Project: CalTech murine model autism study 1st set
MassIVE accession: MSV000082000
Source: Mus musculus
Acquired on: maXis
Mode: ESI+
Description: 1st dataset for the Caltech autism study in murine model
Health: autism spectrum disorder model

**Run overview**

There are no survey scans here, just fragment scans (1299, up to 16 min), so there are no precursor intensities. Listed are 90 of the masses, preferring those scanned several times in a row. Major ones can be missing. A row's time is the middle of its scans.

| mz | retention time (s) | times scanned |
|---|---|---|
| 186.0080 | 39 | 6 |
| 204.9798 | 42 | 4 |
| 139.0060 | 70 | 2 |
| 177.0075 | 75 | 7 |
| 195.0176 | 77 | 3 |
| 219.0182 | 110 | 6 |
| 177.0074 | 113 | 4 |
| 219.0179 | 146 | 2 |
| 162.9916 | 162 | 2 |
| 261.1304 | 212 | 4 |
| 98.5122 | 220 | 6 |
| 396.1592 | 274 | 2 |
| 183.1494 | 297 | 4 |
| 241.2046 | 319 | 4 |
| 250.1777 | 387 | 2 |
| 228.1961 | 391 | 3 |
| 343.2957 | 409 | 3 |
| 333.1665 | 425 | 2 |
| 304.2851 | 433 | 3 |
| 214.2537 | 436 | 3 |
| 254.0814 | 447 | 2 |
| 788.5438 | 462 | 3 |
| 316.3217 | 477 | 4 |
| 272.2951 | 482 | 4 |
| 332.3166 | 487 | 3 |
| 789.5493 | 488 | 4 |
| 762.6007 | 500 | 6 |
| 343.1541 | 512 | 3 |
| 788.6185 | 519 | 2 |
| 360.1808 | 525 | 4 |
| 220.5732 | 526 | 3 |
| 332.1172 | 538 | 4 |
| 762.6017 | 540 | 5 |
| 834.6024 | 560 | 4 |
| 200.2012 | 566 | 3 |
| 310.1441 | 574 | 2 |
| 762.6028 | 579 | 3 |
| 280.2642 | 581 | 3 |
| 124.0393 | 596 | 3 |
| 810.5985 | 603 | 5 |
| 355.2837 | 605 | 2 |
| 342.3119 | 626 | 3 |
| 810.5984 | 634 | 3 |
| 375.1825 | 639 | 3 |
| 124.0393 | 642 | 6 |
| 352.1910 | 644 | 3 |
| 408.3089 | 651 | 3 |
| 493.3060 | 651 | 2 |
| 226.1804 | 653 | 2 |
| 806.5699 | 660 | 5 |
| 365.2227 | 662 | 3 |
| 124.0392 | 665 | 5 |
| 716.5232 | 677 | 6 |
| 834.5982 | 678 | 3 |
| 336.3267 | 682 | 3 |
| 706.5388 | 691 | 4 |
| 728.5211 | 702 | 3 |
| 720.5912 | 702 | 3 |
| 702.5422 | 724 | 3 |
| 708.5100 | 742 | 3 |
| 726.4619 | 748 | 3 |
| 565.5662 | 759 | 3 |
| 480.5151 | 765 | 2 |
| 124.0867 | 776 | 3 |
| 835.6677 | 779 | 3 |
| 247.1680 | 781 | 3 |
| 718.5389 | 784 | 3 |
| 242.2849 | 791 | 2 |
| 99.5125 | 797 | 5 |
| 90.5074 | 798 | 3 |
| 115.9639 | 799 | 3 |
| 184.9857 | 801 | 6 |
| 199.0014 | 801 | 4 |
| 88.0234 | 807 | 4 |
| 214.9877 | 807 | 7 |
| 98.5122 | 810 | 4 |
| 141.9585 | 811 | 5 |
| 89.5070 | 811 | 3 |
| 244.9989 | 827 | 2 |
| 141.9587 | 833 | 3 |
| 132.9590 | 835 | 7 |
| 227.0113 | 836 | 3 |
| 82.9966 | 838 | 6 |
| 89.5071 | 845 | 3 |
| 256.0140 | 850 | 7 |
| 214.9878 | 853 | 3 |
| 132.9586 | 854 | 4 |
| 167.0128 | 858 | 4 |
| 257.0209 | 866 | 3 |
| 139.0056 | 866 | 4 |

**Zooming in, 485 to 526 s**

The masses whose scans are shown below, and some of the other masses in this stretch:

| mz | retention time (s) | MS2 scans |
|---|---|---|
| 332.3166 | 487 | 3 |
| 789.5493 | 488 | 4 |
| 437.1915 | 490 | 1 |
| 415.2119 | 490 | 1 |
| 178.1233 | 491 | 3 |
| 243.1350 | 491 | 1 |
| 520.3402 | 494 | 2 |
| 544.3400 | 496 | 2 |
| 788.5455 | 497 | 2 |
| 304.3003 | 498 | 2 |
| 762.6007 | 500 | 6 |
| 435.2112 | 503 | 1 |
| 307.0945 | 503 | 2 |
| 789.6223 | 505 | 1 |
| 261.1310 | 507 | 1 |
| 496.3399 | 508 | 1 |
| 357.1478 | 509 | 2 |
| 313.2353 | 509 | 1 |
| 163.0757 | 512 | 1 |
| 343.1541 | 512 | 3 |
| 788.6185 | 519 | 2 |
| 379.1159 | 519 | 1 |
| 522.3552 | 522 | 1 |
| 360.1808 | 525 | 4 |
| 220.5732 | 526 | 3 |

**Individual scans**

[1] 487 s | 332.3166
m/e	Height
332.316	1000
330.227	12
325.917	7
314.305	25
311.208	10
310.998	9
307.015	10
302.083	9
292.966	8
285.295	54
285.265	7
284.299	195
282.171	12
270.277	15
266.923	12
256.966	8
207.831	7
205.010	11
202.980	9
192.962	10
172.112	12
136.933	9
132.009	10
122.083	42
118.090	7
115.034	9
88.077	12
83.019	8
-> Neutral losses: H2O to 314.305. Best ion formula, uncertain: C19H42NO3+. A better scan would help confirm this.

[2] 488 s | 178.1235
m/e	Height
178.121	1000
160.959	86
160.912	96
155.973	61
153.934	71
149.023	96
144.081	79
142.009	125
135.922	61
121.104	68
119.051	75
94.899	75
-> Best ion formula, uncertain: C11H16NO+. A better scan would help confirm this.

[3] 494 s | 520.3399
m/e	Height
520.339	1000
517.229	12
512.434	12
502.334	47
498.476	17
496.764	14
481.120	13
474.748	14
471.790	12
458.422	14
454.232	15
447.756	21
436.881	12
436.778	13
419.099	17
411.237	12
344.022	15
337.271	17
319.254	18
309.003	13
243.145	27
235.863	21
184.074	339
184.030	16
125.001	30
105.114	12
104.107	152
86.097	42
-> Fragments are those of a lysophosphatidylcholine. Mass fits LPC 18:2, C26H50NO7P, as [M+H]+.

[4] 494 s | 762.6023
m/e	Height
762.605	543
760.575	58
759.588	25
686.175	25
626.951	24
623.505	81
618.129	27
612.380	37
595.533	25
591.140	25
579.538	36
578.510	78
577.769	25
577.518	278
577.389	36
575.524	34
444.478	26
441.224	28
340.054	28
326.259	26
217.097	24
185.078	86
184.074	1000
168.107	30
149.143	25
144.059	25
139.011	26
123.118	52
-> Fragments are those of a phosphatidylcholine. Mass fits PC 34:0, C42H84NO8P, as [M+H]+.

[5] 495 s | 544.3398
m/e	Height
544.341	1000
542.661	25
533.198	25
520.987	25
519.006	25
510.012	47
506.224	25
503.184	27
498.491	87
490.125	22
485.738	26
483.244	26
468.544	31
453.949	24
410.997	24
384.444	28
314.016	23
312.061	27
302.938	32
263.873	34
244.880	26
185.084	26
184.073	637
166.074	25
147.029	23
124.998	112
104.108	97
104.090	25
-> LPC 20:4, C28H50NO7P, [M+H]+; lysophosphatidylcholine by its class-specific fragments.

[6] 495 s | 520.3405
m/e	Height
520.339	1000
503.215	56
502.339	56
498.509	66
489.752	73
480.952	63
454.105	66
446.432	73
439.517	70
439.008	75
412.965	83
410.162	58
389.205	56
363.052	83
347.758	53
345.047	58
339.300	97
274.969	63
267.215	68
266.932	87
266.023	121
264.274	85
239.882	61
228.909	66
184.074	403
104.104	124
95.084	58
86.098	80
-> C26H51NO7P+; most likely C26H50NO7P as [M+H]+. No structure assigned.

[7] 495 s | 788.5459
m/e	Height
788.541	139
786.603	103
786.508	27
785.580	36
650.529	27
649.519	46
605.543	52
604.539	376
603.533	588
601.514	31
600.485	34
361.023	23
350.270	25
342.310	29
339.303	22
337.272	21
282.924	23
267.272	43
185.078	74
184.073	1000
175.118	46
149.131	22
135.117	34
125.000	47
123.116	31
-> Fragments are those of a phosphatidylserine. Mass fits PS 36:2, C42H78NO10P, as [M+H]+.

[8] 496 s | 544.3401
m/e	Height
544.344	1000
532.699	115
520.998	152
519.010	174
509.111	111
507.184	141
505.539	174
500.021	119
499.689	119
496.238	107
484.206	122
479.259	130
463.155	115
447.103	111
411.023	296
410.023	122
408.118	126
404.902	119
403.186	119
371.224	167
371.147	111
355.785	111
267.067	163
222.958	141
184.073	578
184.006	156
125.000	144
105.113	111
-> Lipid: LPC 20:4 (C28H50NO7P, [M+H]+).

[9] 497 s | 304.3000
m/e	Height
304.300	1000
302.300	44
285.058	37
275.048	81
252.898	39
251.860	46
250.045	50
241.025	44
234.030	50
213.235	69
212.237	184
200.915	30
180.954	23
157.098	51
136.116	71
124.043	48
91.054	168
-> Tentatively Benzododecinium, CCCCCCCCCCCC[N+](C)(C)Cc1ccccc1 or a related isomer (C21H38N, [M]+).

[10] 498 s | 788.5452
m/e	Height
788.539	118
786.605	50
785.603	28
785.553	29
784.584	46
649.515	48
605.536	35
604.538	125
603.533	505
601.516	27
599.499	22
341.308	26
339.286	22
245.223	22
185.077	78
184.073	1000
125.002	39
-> Lipid: PS 36:2 (C42H78NO10P, [M+H]+).

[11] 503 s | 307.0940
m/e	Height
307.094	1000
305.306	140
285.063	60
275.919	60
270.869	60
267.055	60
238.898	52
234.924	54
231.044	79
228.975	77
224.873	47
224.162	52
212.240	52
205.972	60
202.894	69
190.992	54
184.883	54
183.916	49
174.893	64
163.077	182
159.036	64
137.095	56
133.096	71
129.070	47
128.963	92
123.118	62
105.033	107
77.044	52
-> Best ion formula, uncertain: C17H16NaO4+.

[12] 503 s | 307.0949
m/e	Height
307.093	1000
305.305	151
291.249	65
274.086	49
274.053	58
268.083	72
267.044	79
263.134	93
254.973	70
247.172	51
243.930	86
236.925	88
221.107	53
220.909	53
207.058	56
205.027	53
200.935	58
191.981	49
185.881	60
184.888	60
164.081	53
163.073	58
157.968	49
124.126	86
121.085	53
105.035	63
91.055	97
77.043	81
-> No formula scored well. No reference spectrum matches.

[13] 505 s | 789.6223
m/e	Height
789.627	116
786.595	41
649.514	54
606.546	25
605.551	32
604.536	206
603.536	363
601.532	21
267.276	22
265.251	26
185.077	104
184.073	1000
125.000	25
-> A weak lead: PC 36:1, C44H86NO8P, [M+H]+. The selected precursor is its M+1 isotope peak. (p = 0.56)

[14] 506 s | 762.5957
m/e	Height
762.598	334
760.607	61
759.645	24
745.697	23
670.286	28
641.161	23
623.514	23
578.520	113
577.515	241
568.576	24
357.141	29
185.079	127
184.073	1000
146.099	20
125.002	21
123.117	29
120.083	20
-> Lipid: PC 34:0 (C42H84NO8P, [M+H]+).

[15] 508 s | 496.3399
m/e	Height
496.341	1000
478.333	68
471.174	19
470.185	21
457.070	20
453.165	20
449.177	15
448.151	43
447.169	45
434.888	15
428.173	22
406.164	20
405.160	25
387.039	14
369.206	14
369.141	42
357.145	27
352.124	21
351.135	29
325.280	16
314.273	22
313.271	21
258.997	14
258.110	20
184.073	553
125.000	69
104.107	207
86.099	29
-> [M+H]+ of LPC 16:0, C24H50NO7P (rule-based lipid annotation).

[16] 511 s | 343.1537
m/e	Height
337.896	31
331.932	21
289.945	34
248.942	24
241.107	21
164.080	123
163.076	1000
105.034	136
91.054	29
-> [M+H]+ of C20H22O5; best candidate, uncertain: Di(propylene glycol) dibenzoate, CC(COCC(C)OC(=O)c1ccccc1)OC(=O)c1ccccc1. A better scan would help confirm this. (p = 0.54).
Candidates for C20H22O5 [M+H]+, with the chance of each:
  Di(propylene glycol) dibenzoate, CC(COCC(C)OC(=O)c1ccccc1)OC(=O)c1ccccc1 0.54
  3-(3-benzoyloxypropoxy)propyl benzoate, O=C(OCCCOCCCOC(=O)c1ccccc1)c1ccccc1 0.04
  2-(2-benzoyloxypropoxy)propyl benzoate, CC(COC(=O)c1ccccc1)OCC(C)OC(=O)c1ccccc1 0.03
  not listed 0.39

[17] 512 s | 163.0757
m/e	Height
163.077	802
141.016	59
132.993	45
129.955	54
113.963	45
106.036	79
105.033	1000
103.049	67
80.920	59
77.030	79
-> Formula candidates: C10H11O2+ 0.35. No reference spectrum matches.

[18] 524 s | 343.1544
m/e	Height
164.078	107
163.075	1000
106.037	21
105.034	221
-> [M+H]+ of C20H22O5; best candidate, uncertain: Di(propylene glycol) dibenzoate, CC(COCC(C)OC(=O)c1ccccc1)OC(=O)c1ccccc1. (p = 0.61).
Candidates for C20H22O5 [M+H]+, with the chance of each:
  Di(propylene glycol) dibenzoate, CC(COCC(C)OC(=O)c1ccccc1)OC(=O)c1ccccc1 0.61
  2-(2-benzoyloxypropoxy)propyl benzoate, CC(COC(=O)c1ccccc1)OCC(C)OC(=O)c1ccccc1 0.11
  3-(3-benzoyloxypropoxy)propyl benzoate, O=C(OCCCOCCCOC(=O)c1ccccc1)c1ccccc1 0.10
  2-(1-benzoyloxypropan-2-yloxy)propyl benzoate, CC(COC(=O)c1ccccc1)OC(C)COC(=O)c1ccccc1 0.09
  not listed 0.09

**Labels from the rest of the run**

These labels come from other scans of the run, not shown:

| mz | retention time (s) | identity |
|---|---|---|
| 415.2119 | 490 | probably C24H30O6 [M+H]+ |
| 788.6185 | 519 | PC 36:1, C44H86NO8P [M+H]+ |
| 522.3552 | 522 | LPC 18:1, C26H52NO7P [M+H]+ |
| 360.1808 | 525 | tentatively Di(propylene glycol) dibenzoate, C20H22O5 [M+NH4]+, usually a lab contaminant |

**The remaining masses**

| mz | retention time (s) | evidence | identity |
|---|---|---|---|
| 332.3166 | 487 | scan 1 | tentatively C19H42NO3+ |
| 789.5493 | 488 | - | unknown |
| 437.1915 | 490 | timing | probably [M+Na]+ of the molecule that gives 415.2119 (C24H30O6) |
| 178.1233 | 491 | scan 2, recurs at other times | tentatively C11H16NO+ (perhaps background, or a peak's tail) |
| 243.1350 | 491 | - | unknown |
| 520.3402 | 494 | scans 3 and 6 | LPC 18:2, C26H50NO7P [M+H]+ |
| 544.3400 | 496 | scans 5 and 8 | LPC 20:4, C28H50NO7P [M+H]+ |
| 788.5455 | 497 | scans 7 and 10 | PS 36:2, C42H78NO10P [M+H]+ |
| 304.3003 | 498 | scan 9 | tentatively Benzododecinium or an isomer, C21H38N [M]+, usually a lab contaminant |
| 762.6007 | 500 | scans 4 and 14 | PC 34:0, C42H84NO8P [M+H]+ |
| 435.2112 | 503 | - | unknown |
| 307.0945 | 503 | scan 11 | tentatively C17H16NaO4+ |
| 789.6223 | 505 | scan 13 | perhaps an isotope peak of C44H87NO8P+ |
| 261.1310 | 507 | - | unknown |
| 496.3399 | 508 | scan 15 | LPC 16:0, C24H50NO7P [M+H]+ |
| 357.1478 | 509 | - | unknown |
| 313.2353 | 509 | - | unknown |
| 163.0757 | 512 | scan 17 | unknown |
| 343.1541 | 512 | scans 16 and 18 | tentatively Di(propylene glycol) dibenzoate, C20H22O5 [M+H]+, usually a lab contaminant |
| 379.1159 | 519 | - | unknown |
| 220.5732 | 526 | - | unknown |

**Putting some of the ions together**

- At 490 s, 2 masses probably come from one molecule, C24H30O6: 415.2119 [M+H]+ and 437.1915 [M+Na]+.